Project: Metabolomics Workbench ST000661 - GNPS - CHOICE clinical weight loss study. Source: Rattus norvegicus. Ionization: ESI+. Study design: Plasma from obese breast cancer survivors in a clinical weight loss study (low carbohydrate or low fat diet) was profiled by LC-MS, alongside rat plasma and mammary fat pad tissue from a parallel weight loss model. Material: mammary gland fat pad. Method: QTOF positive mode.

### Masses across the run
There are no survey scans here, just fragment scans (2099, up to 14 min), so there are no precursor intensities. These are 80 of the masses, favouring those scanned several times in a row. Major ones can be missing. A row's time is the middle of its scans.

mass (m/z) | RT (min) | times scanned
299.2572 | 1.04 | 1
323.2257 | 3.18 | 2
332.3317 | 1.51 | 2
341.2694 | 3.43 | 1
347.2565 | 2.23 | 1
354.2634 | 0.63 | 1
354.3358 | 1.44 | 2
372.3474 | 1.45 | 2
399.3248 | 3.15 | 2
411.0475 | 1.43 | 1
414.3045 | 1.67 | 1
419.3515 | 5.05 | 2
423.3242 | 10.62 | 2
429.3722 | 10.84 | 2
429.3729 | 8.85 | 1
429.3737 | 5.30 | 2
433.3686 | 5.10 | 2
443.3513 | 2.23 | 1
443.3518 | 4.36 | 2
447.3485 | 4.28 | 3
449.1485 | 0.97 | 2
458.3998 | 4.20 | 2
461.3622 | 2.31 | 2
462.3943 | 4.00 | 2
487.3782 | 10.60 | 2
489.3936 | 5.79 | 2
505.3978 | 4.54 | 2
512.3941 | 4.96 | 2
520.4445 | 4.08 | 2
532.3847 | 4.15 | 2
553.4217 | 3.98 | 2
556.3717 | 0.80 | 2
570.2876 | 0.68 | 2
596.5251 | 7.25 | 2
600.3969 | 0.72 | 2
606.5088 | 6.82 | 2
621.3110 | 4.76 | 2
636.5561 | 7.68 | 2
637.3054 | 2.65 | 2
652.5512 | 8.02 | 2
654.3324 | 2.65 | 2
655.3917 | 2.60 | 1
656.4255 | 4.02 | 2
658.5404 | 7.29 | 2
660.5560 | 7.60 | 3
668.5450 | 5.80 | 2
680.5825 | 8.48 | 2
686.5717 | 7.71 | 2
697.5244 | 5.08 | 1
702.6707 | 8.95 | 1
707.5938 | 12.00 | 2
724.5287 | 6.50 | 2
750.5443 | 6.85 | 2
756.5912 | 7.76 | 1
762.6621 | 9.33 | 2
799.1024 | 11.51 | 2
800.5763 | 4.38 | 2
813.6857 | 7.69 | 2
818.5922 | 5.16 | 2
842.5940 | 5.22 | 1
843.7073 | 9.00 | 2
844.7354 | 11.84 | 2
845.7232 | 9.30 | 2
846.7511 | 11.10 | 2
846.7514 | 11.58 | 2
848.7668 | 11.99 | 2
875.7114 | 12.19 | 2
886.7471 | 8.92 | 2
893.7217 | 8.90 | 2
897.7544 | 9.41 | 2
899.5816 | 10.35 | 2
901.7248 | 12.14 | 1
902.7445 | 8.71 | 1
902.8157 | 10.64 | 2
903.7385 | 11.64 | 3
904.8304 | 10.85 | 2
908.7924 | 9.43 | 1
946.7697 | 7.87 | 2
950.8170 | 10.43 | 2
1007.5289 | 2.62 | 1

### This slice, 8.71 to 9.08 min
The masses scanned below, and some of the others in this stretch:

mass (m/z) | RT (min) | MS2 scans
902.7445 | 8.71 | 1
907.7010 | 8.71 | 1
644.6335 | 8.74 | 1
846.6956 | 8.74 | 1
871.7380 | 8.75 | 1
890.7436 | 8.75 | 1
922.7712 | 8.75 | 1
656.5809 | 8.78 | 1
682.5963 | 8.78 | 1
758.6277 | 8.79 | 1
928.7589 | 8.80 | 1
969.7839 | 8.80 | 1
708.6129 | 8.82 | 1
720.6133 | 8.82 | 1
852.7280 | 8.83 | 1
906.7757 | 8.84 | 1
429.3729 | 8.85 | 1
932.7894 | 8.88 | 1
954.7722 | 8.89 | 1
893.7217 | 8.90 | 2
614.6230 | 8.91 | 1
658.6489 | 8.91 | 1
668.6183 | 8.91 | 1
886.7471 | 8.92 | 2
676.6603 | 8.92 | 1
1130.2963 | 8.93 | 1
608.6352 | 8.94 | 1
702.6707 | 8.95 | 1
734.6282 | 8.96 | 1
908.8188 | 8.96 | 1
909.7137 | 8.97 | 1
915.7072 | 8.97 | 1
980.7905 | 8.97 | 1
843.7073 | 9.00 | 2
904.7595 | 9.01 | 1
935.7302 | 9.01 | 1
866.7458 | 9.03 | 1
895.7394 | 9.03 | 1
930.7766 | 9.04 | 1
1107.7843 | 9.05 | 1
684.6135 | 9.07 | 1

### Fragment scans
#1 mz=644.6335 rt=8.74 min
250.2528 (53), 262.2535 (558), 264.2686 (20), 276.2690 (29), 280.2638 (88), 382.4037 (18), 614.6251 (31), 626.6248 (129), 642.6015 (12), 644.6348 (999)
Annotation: Composition C43H82NO2+; not identified further.
Peak assignments:
250.2528: C17H32N+
262.2535: C18H32N+
276.2690: C19H34N+
280.2638: C18H34NO+
614.6251: C42H80NO+ (CH2O lost)
626.6248: C43H80NO+ (H2O lost)
644.6348: C43H82NO2+ precursor

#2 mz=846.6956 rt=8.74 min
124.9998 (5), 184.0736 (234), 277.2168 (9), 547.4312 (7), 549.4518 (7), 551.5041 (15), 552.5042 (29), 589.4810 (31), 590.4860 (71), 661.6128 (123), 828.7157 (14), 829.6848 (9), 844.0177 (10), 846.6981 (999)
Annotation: PC 40:0, C48H96NO8P, [M+H]+; phosphatidylcholine by its class-specific fragments. Sum composition; the individual chains are not resolved.
Peak assignments:
184.0736: C5H15NO4P+
551.5041: C35H67O4+
661.6128: C43H81O4+
846.6981: C48H97NO8P+ precursor

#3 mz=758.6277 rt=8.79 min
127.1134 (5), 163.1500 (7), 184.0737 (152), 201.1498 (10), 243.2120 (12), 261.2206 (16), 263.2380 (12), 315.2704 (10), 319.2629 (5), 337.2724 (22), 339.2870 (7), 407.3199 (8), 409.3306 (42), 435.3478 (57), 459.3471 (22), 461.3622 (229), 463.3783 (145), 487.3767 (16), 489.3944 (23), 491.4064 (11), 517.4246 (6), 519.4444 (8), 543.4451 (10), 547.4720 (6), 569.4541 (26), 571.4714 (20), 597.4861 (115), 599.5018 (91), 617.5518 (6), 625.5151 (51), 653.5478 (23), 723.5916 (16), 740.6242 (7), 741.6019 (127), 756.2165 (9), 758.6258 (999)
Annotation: triacylglycerol; TG 44:5; C47H80O6; [M+NH4]+. Sum composition; the individual chains are not resolved.
Peak assignments:
201.1498: C11H21O3+
243.2120: C18H27+
261.2206: C18H29O+
263.2380: C18H31O+
315.2704: C22H35O+
337.2724: C21H37O3+
409.3306: C25H45O4+
435.3478: C27H47O4+
459.3471: C29H47O4+
461.3622: C29H49O4+
463.3783: C29H51O4+
487.3767: C31H51O4+
489.3944: C31H53O4+
491.4064: C31H55O4+
543.4451: C35H59O4+
569.4541: C37H61O4+
571.4714: C37H63O4+
597.4861: C39H65O4+
599.5018: C39H67O4+
625.5151: C41H69O4+
653.5478: C43H73O4+
723.5916: C47H79O5+ (H2O + NH3 lost)
741.6019: C47H81O6+ (NH3 lost)
758.6258: C47H84NO6+ precursor

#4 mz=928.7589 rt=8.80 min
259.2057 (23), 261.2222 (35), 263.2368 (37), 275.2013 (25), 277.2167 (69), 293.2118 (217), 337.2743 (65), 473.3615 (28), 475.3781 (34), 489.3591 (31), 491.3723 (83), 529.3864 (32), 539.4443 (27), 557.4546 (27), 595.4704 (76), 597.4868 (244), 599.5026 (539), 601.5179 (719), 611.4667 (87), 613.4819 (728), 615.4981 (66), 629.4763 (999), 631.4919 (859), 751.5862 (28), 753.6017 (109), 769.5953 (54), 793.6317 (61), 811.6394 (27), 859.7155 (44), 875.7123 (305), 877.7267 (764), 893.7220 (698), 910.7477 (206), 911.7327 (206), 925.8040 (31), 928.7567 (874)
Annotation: Composition C57H102NO8+; not identified further. Class: Glycerolipids.
Peak assignments:
277.2167: C18H29O2+
293.2118: C18H29O3+
337.2743: C21H37O3+
491.3723: C30H51O5+
595.4704: C39H63O4+
597.4868: C39H65O4+
599.5026: C39H67O4+
601.5179: C39H69O4+
611.4667: C39H63O5+
613.4819: C39H65O5+
615.4981: C39H67O5+
629.4763: C39H65O6+
631.4919: C39H67O6+
753.6017: C48H81O6+
769.5953: C48H81O7+
875.7123: C57H95O6+ (2 H2O + NH3 lost)
893.7220: C57H97O7+ (H2O + NH3 lost)
910.7477: C57H100NO7+ (H2O lost)
911.7327: C57H99O8+ (NH3 lost)
928.7567: C57H102NO8+ precursor

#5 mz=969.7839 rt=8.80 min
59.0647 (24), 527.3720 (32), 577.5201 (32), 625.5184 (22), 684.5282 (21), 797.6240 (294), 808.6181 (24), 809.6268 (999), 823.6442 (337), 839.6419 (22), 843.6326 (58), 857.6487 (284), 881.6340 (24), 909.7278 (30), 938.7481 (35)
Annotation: Composition C59H105N2O8+; not identified further. This ion alone may not settle the call.
Peak assignments:
797.6240: C50H85O7+
809.6268: C51H85O7+
823.6442: C52H87O7+

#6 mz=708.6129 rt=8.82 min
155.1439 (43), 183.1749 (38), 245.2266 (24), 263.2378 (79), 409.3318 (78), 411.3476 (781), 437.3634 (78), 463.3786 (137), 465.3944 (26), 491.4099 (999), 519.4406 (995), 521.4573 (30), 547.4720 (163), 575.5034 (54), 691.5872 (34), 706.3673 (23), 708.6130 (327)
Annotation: Level 3: TG 40:2 | C43H78O6 | [M+NH4]+. Sum composition; the individual chains are not resolved.
Peak assignments:
155.1439: C10H19O+
263.2378: C18H31O+
409.3318: C25H45O4+
411.3476: C25H47O4+
437.3634: C27H49O4+
463.3786: C29H51O4+
491.4099: C31H55O4+
519.4406: C33H59O4+
547.4720: C35H63O4+
575.5034: C37H67O4+
708.6130: C43H82NO6+ precursor

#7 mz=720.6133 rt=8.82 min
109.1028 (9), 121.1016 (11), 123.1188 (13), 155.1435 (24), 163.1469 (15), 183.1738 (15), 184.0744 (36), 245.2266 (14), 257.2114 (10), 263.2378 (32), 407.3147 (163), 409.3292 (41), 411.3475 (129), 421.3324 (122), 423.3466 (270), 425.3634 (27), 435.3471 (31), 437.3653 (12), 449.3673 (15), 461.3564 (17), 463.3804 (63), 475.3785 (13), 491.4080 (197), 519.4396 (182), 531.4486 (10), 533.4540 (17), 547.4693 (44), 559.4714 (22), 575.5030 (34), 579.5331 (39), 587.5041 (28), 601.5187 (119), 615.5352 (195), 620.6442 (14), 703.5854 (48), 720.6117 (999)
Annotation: [M+NH4]+ of TG 41:3, C44H78O6 (rule-based lipid annotation). Sum composition; the individual chains are not resolved.
Peak assignments:
121.1016: C9H13+
155.1435: C10H19O+
183.1738: C12H23O+
245.2266: C18H29+
263.2378: C18H31O+
407.3147: C25H43O4+
409.3292: C25H45O4+
411.3475: C25H47O4+
421.3324: C26H45O4+
423.3466: C26H47O4+
425.3634: C26H49O4+
435.3471: C27H47O4+
437.3653: C27H49O4+
463.3804: C29H51O4+
475.3785: C30H51O4+
491.4080: C31H55O4+
519.4396: C33H59O4+
533.4540: C34H61O4+
547.4693: C35H63O4+
559.4714: C36H63O4+
575.5030: C37H67O4+
579.5331: C37H71O4+
587.5041: C38H67O4+
601.5187: C39H69O4+
615.5352: C40H71O4+
703.5854: C44H79O6+ (NH3 lost)
720.6117: C44H82NO6+ precursor

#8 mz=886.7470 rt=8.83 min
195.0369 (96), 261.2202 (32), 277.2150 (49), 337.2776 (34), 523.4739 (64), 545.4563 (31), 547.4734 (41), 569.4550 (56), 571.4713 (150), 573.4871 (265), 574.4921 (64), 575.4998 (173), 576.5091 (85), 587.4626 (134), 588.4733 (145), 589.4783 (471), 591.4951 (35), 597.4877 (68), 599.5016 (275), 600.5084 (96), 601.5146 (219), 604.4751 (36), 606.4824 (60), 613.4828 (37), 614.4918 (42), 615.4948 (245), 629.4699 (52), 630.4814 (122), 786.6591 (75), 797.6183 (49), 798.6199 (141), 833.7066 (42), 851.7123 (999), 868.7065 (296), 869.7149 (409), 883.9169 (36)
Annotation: Tentative composition C55H100NO7+.
Peak assignments:
277.2150: C18H29O2+
523.4739: C33H63O4+
547.4734: C35H63O4+
569.4550: C37H61O4+
571.4713: C37H63O4+
573.4871: C37H65O4+
575.4998: C37H67O4+
588.4733: C37H64O5+•
597.4877: C39H65O4+
599.5016: C39H67O4+
615.4948: C39H67O5+
786.6591: C49H88NO6+
833.7066: C55H93O5+ (2 H2O + NH3 lost)
851.7123: C55H95O6+ (H2O + NH3 lost)

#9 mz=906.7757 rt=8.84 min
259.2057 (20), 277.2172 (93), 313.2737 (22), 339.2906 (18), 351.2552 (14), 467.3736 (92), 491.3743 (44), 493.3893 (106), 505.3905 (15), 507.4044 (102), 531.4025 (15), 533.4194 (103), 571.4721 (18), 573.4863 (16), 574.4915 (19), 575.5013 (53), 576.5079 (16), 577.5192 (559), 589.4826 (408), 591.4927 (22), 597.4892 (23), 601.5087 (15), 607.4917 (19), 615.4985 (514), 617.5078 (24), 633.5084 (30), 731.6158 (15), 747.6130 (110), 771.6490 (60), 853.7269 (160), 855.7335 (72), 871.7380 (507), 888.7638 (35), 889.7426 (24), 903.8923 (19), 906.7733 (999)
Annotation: Level 3: C55H100O8 | [M+NH4]+ | TG 52:3;O2 or isomer. Compound class: triacylglycerol.
Peak assignments:
277.2172: C18H29O2+
533.4194: C33H57O5+
577.5192: C37H69O4+
589.4826: C37H65O5+
853.7269: C55H97O6+ (2 H2O + NH3 lost)
871.7380: C55H99O7+ (H2O + NH3 lost)
906.7733: C55H104NO8+ precursor

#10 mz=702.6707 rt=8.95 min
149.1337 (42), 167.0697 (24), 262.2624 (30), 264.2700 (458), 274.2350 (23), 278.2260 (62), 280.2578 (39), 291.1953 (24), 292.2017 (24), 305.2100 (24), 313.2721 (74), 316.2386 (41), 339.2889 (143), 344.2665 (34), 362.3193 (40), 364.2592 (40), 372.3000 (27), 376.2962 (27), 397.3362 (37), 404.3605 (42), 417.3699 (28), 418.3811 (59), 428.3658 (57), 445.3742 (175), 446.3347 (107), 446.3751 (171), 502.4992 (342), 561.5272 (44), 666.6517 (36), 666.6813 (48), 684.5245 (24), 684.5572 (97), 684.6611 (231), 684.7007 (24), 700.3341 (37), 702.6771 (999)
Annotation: Precursor loses H2O to 684.6611. Candidate ion formulas, none certain: C46H88NO3+, score 0.64. The first would be C46H87NO3 as [M+H]+. Assuming C46H88NO3+: fragments: 684.6611 C46H86NO2+, 666.6517 C46H84NO+, 561.5272 C37H69O3+, 502.4992 C34H64NO+, 339.2889 C21H39O3+, 313.2721 C19H37O3+, 305.2100 C19H29O3+, 291.1953 C18H27O3+, 264.2700 C18H34N+, 167.0697 C9H11O3+, 149.1337 C11H17+. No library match.

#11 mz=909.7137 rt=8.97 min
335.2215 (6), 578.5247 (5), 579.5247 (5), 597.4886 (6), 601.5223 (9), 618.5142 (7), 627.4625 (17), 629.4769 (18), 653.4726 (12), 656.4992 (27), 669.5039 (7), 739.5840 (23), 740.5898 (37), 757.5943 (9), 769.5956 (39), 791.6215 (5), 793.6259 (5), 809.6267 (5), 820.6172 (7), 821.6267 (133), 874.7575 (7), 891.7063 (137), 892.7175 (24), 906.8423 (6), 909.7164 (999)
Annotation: Tentative composition C55H98NaO8+.
Peak assignments:
601.5223: C39H69O4+
653.4726: C39H66NaO6+
669.5039: C40H70NaO6+
740.5898: C45H81NaO6+•
821.6267: C50H86NaO7+ (C5H12O lost)
891.7063: C55H96NaO7+ (H2O lost)
892.7175: C55H97NaO7+•
909.7164: C55H98NaO8+ precursor

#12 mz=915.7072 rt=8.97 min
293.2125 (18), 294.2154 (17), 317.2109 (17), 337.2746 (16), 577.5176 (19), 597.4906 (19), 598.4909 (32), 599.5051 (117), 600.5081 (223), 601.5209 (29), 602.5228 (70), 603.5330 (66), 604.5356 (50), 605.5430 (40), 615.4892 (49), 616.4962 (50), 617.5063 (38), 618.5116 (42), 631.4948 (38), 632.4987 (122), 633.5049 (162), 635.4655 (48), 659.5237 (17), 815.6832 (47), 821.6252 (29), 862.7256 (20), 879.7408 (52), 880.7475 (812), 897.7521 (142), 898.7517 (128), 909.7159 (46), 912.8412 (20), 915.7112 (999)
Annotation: Composition C57H96NaO7+; not identified further. This ion alone may not settle the call.

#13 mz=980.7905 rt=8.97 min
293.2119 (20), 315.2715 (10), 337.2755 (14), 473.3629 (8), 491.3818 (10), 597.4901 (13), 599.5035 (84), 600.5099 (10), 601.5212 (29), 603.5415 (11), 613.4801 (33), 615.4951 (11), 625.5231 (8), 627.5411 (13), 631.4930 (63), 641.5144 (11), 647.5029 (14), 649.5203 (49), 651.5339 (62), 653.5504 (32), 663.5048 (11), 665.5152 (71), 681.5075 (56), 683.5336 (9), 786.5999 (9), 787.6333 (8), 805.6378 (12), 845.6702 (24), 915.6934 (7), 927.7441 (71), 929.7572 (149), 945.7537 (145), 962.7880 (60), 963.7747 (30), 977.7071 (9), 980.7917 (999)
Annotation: Tentative composition C61H106NO8+.
Peak assignments:
293.2119: C18H29O3+
337.2755: C21H37O3+
473.3629: C30H49O4+
597.4901: C39H65O4+
599.5035: C39H67O4+
601.5212: C39H69O4+
613.4801: C39H65O5+
615.4951: C39H67O5+
625.5231: C41H69O4+
631.4930: C39H67O6+
641.5144: C41H69O5+
647.5029: C43H67O4+
649.5203: C43H69O4+
651.5339: C43H71O4+
653.5504: C43H73O4+
665.5152: C43H69O5+
681.5075: C43H69O6+
805.6378: C52H85O6+
845.6702: C51H91NO8+•
927.7441: C61H99O6+ (2 H2O + NH3 lost)
945.7537: C61H101O7+ (H2O + NH3 lost)
962.7880: C61H104NO7+ (H2O lost)
980.7917: C61H106NO8+ precursor

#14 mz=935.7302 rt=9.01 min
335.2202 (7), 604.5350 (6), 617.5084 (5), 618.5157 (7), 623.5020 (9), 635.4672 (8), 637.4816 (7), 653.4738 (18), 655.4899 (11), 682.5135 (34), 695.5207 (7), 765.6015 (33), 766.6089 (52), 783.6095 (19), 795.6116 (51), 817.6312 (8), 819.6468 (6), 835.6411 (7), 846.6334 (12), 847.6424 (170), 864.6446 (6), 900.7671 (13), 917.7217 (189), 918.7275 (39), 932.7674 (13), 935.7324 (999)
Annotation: Tentative composition C57H100NaO8+.
Peak assignments:
635.4672: C39H64NaO5+
817.6312: C51H86NaO6+
847.6424: C52H88NaO7+ (C5H12O lost)
917.7217: C57H98NaO7+ (H2O lost)
935.7324: C57H100NaO8+ precursor

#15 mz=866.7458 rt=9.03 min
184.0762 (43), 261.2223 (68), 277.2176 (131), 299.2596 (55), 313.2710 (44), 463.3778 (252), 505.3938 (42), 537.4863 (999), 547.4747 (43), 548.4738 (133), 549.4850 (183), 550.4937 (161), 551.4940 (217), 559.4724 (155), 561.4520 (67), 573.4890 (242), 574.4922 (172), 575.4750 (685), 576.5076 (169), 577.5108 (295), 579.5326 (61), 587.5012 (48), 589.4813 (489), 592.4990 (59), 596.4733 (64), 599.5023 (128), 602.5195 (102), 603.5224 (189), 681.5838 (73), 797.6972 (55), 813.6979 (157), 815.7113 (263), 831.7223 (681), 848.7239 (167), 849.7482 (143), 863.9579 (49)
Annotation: Tentative composition C52H100NO8+.
Peak assignments:
184.0762: C12H10NO+
261.2223: C18H29O+
277.2176: C18H29O2+
299.2596: C18H35O3+
463.3778: C29H51O4+
537.4863: C34H65O4+
547.4747: C35H63O4+
549.4850: C35H65O4+
574.4922: C37H66O4+•
576.5076: C37H68O4+•
577.5108: C36H67NO4+•
579.5326: C37H71O4+
603.5224: C35H71O7+
813.6979: C52H93O6+ (2 H2O + NH3 lost)
849.7482: C52H99NO7+•

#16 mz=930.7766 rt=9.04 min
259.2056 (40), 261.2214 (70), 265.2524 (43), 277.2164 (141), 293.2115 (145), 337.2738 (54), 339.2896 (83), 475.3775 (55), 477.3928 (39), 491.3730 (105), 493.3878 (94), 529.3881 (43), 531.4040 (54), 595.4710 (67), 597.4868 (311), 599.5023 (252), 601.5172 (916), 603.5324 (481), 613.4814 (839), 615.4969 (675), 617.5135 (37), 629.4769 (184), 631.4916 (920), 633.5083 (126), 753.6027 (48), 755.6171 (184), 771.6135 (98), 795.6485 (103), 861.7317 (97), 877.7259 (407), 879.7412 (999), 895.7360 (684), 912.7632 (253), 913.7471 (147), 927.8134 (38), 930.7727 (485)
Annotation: Composition C57H104NO8+; not identified further.
Peak assignments:
259.2056: C18H27O+
261.2214: C18H29O+
265.2524: C18H33O+
277.2164: C18H29O2+
293.2115: C18H29O3+
337.2738: C21H37O3+
339.2896: C21H39O3+
475.3775: C30H51O4+
491.3730: C30H51O5+
493.3878: C30H53O5+
529.3881: C33H53O5+
531.4040: C33H55O5+
597.4868: C39H65O4+
599.5023: C39H67O4+
601.5172: C39H69O4+
603.5324: C39H71O4+
613.4814: C39H65O5+
615.4969: C39H67O5+
629.4769: C39H65O6+
631.4916: C39H67O6+
633.5083: C39H69O6+
755.6171: C48H83O6+
771.6135: C48H83O7+
877.7259: C57H97O6+ (2 H2O + NH3 lost)
895.7360: C57H99O7+ (H2O + NH3 lost)
912.7632: C57H102NO7+ (H2O lost)
913.7471: C57H101O8+ (NH3 lost)
930.7727: C57H104NO8+ precursor

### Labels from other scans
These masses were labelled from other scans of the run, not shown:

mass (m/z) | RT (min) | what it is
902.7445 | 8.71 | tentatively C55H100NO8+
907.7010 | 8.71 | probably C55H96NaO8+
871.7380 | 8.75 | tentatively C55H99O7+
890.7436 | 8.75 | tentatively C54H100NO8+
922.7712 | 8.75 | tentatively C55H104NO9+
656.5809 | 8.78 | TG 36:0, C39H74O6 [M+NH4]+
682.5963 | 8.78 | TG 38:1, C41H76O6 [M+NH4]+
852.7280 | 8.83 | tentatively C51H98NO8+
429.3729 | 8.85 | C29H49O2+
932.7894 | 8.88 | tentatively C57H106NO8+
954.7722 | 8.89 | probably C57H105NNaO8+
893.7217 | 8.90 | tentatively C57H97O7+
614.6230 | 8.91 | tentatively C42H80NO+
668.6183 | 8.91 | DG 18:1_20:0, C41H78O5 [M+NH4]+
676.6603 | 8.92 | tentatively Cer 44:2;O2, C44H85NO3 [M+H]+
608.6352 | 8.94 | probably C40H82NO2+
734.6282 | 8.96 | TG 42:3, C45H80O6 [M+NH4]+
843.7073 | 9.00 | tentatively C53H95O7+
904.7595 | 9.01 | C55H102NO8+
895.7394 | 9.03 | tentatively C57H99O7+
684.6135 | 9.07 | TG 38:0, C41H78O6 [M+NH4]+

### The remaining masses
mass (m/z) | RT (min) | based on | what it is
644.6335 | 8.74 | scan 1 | C43H82NO2+
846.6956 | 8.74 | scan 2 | PC 40:0, C48H96NO8P [M+H]+
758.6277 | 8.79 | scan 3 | TG 44:5, C47H80O6 [M+NH4]+
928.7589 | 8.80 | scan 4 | C57H102NO8+
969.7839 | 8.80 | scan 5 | probably C59H105N2O8+
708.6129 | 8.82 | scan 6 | TG 40:2, C43H78O6 [M+NH4]+
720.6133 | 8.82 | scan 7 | TG 41:3, C44H78O6 [M+NH4]+
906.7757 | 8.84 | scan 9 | tentatively TG 52:3;O2 or an isomer, C55H100O8 [M+NH4]+
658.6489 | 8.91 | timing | probably [M+H-H2O]+ of the molecule that gives 676.6603 (tentatively Cer 44:2;O2)
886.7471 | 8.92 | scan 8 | tentatively C55H100NO7+
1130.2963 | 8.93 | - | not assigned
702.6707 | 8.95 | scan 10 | not assigned
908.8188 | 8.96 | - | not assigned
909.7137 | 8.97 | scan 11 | tentatively C55H98NaO8+
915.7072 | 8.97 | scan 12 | probably C57H96NaO7+
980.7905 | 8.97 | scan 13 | tentatively C61H106NO8+
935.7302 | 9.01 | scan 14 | tentatively C57H100NaO8+
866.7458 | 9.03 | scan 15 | tentatively C52H100NO8+
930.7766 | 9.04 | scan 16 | C57H104NO8+
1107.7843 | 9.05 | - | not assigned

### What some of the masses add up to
- At 8.92 min, 2 masses probably come from one molecule, tentatively Cer 44:2;O2 (C44H85NO3): 676.6603 [M+H]+ and 658.6489 [M+H-H2O]+.